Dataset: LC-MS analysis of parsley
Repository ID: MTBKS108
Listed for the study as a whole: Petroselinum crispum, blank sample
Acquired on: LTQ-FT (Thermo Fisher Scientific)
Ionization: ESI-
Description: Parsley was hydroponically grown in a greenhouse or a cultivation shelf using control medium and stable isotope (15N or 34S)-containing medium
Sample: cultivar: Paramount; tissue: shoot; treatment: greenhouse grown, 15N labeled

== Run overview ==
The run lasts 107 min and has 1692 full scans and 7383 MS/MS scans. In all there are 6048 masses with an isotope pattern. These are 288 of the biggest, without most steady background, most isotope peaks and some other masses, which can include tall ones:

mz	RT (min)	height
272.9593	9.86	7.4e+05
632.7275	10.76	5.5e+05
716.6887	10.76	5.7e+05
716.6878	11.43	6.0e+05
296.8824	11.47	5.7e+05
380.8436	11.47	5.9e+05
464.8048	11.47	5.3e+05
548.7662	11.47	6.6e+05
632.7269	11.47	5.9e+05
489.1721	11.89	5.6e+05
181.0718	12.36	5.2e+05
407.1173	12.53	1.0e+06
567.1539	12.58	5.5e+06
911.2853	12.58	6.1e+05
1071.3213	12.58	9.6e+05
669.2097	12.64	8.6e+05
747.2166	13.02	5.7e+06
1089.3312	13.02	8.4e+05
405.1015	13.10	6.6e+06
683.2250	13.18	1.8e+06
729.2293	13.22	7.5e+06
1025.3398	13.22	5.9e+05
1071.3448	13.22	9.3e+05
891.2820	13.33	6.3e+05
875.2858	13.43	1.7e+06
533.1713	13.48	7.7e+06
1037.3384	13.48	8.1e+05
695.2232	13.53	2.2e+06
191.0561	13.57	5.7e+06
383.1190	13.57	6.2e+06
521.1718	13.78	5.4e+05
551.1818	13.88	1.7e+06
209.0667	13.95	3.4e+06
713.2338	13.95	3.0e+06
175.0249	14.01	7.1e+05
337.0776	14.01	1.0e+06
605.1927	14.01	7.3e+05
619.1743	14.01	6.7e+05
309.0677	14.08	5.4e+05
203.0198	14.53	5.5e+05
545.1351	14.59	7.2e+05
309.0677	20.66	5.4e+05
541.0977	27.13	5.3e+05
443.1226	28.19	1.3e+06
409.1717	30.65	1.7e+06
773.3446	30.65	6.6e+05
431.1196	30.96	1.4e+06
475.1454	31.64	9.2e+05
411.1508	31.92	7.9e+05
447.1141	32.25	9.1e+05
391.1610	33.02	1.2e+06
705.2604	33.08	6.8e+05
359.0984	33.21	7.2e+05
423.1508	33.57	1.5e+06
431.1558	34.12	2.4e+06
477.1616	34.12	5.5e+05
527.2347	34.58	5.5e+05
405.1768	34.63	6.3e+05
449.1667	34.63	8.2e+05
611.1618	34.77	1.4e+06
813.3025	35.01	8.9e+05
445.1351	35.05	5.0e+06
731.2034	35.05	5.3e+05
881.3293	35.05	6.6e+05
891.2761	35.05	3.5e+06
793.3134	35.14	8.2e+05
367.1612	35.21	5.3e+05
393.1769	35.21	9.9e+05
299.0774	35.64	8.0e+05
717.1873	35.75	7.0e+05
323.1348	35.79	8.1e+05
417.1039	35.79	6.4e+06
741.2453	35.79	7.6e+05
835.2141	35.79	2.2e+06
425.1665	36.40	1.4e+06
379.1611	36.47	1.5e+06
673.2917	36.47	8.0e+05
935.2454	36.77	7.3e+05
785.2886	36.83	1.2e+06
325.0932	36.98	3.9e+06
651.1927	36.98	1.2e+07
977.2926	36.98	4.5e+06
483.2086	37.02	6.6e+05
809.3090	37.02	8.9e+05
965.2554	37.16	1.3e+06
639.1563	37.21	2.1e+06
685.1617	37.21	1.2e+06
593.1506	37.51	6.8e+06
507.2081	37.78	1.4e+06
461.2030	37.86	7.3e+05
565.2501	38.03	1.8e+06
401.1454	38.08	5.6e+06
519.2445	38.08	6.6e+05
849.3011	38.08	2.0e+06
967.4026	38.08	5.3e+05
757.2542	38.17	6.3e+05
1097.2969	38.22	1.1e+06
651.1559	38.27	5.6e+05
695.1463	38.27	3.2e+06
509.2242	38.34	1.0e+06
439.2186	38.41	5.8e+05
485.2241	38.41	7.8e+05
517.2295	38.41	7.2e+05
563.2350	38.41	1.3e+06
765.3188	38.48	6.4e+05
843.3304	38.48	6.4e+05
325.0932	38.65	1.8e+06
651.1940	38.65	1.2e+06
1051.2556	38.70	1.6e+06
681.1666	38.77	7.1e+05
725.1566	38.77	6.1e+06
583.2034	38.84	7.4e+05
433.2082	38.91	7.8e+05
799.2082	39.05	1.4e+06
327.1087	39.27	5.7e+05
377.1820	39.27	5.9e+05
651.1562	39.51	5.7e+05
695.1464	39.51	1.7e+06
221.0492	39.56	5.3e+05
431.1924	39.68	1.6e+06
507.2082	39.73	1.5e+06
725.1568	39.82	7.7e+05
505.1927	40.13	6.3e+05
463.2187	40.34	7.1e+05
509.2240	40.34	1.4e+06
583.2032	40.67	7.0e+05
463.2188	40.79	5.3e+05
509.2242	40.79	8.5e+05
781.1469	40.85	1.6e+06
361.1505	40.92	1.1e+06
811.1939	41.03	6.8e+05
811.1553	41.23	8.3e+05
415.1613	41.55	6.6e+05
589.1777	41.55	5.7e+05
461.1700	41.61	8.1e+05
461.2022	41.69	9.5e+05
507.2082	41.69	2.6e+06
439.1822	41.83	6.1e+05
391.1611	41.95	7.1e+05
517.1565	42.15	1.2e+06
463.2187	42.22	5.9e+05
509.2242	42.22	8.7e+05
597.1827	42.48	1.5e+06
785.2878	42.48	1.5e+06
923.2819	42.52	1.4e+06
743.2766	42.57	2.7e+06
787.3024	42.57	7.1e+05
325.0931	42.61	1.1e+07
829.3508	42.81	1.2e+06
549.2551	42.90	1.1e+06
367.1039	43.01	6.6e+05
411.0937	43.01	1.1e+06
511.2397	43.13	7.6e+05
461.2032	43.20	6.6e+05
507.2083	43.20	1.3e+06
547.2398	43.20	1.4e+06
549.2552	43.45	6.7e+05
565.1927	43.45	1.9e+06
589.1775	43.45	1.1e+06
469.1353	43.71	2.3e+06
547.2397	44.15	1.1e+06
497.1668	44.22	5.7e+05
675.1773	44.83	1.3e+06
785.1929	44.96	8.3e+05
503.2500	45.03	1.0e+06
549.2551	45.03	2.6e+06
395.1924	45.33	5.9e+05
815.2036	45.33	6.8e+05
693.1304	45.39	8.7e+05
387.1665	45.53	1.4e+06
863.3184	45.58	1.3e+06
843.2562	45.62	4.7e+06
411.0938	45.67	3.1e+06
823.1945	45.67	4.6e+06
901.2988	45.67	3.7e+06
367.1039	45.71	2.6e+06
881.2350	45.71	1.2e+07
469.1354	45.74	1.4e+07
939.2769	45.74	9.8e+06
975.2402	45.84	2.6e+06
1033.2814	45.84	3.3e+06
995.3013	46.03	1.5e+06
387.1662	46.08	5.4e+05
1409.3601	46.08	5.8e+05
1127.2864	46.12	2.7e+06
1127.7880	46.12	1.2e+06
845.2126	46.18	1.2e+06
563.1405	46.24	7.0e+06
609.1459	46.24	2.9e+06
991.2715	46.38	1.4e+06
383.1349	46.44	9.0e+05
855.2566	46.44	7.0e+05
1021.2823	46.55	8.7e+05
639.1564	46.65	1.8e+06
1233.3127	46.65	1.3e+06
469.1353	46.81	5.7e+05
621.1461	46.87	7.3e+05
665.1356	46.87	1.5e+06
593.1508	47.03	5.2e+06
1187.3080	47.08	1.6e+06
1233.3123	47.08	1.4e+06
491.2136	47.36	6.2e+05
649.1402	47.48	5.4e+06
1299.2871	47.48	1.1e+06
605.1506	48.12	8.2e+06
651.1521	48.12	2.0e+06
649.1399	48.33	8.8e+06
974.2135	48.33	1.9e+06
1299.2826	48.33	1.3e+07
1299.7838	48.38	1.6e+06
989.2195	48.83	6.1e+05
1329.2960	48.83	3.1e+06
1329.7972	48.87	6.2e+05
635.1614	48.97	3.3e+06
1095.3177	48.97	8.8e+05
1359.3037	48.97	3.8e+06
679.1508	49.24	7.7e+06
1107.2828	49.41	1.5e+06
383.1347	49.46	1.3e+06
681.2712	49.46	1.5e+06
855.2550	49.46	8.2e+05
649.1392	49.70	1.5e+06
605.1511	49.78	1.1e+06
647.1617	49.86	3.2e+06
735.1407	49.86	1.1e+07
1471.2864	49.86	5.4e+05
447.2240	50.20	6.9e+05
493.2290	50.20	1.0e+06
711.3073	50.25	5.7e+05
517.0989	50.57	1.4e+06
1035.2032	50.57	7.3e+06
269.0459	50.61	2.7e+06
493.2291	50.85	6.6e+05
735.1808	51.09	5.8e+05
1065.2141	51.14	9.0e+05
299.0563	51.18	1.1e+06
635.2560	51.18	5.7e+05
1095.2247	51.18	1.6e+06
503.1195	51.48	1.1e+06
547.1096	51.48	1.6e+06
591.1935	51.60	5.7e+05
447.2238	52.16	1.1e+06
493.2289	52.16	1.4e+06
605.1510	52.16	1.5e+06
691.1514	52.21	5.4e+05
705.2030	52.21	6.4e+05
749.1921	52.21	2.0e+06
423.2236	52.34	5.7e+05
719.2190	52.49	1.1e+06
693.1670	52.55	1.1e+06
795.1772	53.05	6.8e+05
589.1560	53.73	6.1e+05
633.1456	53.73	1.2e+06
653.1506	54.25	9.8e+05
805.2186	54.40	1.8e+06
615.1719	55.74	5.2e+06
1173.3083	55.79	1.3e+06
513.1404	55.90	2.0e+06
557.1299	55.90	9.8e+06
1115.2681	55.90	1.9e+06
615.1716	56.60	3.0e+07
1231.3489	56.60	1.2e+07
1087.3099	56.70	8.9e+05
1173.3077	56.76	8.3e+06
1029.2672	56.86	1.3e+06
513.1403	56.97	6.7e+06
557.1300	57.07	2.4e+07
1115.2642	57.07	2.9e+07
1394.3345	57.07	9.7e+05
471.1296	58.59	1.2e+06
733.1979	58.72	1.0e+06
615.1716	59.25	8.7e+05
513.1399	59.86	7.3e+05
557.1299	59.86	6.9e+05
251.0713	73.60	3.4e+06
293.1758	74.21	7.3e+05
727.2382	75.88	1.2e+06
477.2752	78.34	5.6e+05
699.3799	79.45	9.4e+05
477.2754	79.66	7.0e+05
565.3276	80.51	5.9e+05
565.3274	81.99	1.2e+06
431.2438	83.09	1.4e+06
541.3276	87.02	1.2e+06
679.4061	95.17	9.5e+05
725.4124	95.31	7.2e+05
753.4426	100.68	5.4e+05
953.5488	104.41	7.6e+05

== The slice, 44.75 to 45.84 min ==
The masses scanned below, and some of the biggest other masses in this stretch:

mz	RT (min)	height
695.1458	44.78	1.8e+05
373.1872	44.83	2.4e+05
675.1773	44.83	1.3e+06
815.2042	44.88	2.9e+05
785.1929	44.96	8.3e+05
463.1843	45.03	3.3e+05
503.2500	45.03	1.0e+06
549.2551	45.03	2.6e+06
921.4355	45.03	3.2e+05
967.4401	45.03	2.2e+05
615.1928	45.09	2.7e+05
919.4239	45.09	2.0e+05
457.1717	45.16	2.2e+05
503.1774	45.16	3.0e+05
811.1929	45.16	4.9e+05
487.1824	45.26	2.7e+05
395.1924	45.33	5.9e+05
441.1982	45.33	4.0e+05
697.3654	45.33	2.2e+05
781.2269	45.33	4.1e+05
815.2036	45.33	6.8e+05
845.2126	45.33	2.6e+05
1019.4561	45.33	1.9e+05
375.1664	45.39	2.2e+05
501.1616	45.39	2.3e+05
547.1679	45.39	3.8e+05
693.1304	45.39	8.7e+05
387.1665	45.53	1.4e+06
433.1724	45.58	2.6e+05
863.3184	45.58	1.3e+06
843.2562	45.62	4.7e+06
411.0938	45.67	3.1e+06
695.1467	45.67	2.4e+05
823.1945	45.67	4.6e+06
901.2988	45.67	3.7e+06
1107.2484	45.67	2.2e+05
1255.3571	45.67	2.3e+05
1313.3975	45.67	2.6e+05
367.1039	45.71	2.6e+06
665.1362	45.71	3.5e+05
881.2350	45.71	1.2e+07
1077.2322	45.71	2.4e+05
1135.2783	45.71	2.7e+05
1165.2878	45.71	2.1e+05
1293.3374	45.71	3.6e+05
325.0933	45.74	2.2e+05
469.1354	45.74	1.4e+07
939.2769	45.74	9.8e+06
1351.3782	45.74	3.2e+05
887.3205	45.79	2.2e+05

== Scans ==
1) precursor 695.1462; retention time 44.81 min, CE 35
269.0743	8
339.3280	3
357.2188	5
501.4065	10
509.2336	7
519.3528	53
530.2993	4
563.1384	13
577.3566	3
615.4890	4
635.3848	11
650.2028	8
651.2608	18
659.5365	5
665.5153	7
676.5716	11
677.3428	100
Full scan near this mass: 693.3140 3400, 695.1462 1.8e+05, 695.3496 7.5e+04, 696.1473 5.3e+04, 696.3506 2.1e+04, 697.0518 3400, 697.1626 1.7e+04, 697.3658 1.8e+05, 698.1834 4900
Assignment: Tentative composition C30H31O19-. Some main peaks are unassigned, so the spectrum may be mixed.

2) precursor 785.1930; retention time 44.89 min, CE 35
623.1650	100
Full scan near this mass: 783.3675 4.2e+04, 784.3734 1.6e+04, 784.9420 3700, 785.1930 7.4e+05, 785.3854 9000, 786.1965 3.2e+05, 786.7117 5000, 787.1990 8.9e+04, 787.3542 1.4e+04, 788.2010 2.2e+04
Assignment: Ion formula C37H37O19-; adduct and structure open. This scan alone may not settle the call.

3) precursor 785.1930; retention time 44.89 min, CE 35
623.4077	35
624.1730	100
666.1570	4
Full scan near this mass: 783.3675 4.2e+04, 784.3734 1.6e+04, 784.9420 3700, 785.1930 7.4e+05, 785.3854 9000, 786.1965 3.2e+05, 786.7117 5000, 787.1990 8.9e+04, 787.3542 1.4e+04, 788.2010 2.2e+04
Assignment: Tentative composition C37H37O19-. This scan alone may not settle the call.

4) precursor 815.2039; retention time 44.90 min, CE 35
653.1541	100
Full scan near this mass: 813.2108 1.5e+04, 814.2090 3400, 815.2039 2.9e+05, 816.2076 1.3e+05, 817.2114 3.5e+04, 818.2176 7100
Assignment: Tentative composition C38H39O20-. This scan alone may not settle the call.
Annotated peaks:
  m/z 653.1541 C32H29O15-

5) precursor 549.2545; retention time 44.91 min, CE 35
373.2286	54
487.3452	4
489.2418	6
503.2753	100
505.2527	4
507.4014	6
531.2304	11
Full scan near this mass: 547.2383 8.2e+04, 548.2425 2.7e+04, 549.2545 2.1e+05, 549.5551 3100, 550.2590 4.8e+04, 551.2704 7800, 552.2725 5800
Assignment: Tentative composition C25H41O13-. This scan alone may not settle the call. Some main peaks are unassigned, so the spectrum may be mixed.

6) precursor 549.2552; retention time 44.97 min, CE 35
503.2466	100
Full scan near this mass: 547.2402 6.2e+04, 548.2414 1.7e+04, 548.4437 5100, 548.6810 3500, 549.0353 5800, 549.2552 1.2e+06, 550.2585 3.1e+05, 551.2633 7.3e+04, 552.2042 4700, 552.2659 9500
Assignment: Tentative composition C25H41O13-. This scan alone may not settle the call.

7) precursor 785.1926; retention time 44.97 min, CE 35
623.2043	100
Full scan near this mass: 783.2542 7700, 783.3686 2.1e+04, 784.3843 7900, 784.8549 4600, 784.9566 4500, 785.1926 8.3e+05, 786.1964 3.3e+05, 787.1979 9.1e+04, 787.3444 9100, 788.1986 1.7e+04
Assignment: Ion formula C37H37O19-; adduct and structure open. This scan alone may not settle the call.

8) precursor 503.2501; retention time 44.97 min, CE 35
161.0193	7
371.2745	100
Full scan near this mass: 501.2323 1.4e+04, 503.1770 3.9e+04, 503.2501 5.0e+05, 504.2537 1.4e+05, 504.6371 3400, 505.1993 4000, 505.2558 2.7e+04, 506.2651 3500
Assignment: Tentative composition C24H39O11-. Another ion of the same compound would help confirm this. Some main peaks are unassigned, so the spectrum may be mixed.

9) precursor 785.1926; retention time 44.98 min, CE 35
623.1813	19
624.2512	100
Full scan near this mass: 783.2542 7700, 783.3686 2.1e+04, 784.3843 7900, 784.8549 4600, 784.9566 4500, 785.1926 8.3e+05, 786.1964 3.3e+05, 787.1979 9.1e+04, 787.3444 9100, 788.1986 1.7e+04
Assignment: Tentative composition C37H37O19-. This scan alone may not settle the call. Some main peaks are unassigned, so the spectrum may be mixed.

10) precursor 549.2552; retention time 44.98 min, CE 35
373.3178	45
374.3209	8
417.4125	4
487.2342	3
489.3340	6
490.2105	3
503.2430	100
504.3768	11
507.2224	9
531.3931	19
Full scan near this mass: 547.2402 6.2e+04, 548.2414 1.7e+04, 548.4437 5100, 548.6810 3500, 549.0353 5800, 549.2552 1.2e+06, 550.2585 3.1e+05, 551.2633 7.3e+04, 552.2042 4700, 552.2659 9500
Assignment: Tentative composition C25H41O13-. This scan alone may not settle the call.

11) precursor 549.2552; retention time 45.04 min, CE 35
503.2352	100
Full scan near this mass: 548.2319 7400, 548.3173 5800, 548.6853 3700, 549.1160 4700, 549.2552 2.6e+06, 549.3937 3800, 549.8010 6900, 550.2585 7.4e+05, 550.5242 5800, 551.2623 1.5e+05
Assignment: Tentative composition C25H41O13-. This scan alone may not settle the call. Some main peaks are unassigned, so the spectrum may be mixed.

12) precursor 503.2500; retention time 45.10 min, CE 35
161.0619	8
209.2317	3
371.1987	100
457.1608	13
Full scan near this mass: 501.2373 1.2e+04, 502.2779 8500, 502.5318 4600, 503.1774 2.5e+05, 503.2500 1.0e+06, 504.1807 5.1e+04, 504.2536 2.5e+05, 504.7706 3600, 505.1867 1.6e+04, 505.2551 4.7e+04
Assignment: Tentative composition C24H39O11-. Another ion of the same compound would help confirm this. Some main peaks are unassigned, so the spectrum may be mixed.

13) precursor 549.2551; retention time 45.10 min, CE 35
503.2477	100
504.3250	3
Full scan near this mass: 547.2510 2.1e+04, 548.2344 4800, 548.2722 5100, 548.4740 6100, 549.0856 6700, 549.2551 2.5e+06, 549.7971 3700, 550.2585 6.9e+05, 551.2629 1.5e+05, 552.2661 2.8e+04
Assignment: Tentative composition C25H41O13-.
Annotated peaks:
  m/z 503.2477 C24H39O11-

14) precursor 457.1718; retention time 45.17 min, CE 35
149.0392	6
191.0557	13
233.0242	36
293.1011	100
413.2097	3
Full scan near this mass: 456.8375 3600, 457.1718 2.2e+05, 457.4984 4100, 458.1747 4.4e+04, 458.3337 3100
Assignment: Tentative composition C21H29O11-.

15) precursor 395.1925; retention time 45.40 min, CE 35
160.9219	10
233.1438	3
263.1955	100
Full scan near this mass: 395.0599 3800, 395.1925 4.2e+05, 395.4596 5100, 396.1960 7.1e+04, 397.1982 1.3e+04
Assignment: Tentative composition C17H31O10-. Another ion of the same compound would help confirm this. Some main peaks are unassigned, so the spectrum may be mixed.

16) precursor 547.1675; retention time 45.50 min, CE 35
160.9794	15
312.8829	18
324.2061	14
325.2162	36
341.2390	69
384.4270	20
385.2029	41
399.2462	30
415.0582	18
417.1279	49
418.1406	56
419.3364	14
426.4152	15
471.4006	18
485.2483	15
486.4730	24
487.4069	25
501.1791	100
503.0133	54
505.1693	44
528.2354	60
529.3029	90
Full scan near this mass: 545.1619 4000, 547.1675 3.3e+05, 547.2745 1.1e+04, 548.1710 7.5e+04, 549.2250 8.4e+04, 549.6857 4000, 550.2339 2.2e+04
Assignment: Tentative composition C23H31O15-. This scan alone may not settle the call. Some main peaks are unassigned, so the spectrum may be mixed.

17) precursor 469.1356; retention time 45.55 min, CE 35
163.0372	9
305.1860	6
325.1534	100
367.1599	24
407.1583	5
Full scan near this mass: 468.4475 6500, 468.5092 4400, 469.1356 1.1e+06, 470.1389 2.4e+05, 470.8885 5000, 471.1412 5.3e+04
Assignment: Ion formula C21H25O12-; adduct and structure open. This scan alone may not settle the call. Some main peaks are unassigned, so the spectrum may be mixed.

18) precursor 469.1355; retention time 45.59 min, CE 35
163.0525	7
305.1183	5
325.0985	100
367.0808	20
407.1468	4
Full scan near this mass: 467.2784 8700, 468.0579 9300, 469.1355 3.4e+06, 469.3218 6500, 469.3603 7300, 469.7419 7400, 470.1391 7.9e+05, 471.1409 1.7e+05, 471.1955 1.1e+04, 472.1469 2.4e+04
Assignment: Ion formula C21H25O12-; adduct and structure open. This scan alone may not settle the call. Some main peaks are unassigned, so the spectrum may be mixed.

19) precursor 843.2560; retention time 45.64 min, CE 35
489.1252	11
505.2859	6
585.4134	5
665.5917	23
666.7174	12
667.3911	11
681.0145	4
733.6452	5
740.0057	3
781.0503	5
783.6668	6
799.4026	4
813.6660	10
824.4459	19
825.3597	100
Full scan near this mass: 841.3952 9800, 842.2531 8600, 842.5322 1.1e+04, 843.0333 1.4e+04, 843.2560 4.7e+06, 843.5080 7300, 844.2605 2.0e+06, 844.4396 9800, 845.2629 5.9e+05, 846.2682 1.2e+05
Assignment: Tentative composition C37H47O22-. Some main peaks are unassigned, so the spectrum may be mixed.

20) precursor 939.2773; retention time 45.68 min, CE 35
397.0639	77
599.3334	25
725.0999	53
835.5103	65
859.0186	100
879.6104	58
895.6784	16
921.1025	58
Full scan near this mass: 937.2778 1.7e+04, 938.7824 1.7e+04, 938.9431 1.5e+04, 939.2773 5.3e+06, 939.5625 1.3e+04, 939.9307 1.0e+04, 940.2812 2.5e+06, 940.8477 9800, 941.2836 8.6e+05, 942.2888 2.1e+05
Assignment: Tentative composition C42H51O24-. This scan alone may not settle the call. Some main peaks are unassigned, so the spectrum may be mixed.

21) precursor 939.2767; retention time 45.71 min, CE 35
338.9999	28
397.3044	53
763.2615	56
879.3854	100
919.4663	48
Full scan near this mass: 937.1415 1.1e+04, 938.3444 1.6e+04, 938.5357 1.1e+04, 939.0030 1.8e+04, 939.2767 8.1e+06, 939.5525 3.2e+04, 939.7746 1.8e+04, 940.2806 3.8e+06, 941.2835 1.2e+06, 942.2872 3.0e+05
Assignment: Tentative composition C42H51O24-. This scan alone may not settle the call. Some main peaks are unassigned, so the spectrum may be mixed.

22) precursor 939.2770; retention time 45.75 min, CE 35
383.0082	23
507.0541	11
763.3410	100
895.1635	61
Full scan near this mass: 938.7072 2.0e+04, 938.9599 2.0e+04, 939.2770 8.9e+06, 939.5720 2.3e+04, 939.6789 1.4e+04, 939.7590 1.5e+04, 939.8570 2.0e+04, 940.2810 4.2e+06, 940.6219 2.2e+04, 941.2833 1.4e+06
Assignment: Tentative composition C42H51O24-. This scan alone may not settle the call. Some main peaks are unassigned, so the spectrum may be mixed.

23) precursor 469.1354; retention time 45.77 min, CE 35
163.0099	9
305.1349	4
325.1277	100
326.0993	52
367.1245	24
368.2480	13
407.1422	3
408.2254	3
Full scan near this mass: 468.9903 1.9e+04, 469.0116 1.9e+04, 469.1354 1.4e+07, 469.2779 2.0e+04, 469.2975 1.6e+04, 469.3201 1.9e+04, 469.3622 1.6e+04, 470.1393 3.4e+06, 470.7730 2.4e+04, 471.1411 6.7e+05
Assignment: Ion formula C21H25O12-; adduct and structure open. This scan alone may not settle the call.

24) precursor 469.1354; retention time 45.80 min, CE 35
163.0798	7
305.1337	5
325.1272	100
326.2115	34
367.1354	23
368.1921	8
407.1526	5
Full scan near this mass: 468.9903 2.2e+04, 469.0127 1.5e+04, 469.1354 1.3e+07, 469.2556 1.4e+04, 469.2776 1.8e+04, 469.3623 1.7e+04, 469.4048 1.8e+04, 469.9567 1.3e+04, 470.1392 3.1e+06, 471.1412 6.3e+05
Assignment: Ion formula C21H25O12-; adduct and structure open. This scan alone may not settle the call.

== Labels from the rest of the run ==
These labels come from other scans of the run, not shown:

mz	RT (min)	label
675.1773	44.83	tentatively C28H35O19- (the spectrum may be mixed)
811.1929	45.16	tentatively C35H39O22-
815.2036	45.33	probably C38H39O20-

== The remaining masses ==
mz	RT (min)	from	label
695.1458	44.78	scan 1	tentatively C30H31O19- (the spectrum may be mixed)
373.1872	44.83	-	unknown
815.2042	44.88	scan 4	tentatively C38H39O20-
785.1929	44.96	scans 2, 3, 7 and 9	probably C37H37O19-
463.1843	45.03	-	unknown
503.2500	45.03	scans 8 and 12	tentatively C24H39O11- (the spectrum may be mixed)
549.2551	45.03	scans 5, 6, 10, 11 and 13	tentatively C25H41O13- (the spectrum may be mixed)
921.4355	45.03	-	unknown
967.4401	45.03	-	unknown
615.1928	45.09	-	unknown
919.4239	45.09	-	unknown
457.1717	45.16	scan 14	tentatively C21H29O11-
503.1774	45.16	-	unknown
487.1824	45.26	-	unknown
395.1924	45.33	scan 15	tentatively C17H31O10- (the spectrum may be mixed)
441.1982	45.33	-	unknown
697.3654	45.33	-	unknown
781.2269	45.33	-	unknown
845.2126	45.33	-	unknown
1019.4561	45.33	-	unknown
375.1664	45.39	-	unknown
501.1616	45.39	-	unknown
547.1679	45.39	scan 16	tentatively C23H31O15- (the spectrum may be mixed)
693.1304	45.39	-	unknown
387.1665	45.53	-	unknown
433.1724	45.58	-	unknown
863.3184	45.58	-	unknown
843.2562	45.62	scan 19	tentatively C37H47O22- (the spectrum may be mixed)
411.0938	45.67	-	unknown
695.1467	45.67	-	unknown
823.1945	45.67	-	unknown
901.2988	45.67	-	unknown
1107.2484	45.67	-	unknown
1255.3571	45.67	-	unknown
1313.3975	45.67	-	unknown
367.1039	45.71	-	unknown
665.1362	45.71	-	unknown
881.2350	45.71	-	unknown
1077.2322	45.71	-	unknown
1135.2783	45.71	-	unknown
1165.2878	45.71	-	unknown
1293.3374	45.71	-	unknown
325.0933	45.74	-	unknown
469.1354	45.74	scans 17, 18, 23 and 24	probably C21H25O12- (the spectrum may be mixed)
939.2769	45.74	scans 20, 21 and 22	tentatively C42H51O24- (the spectrum may be mixed)
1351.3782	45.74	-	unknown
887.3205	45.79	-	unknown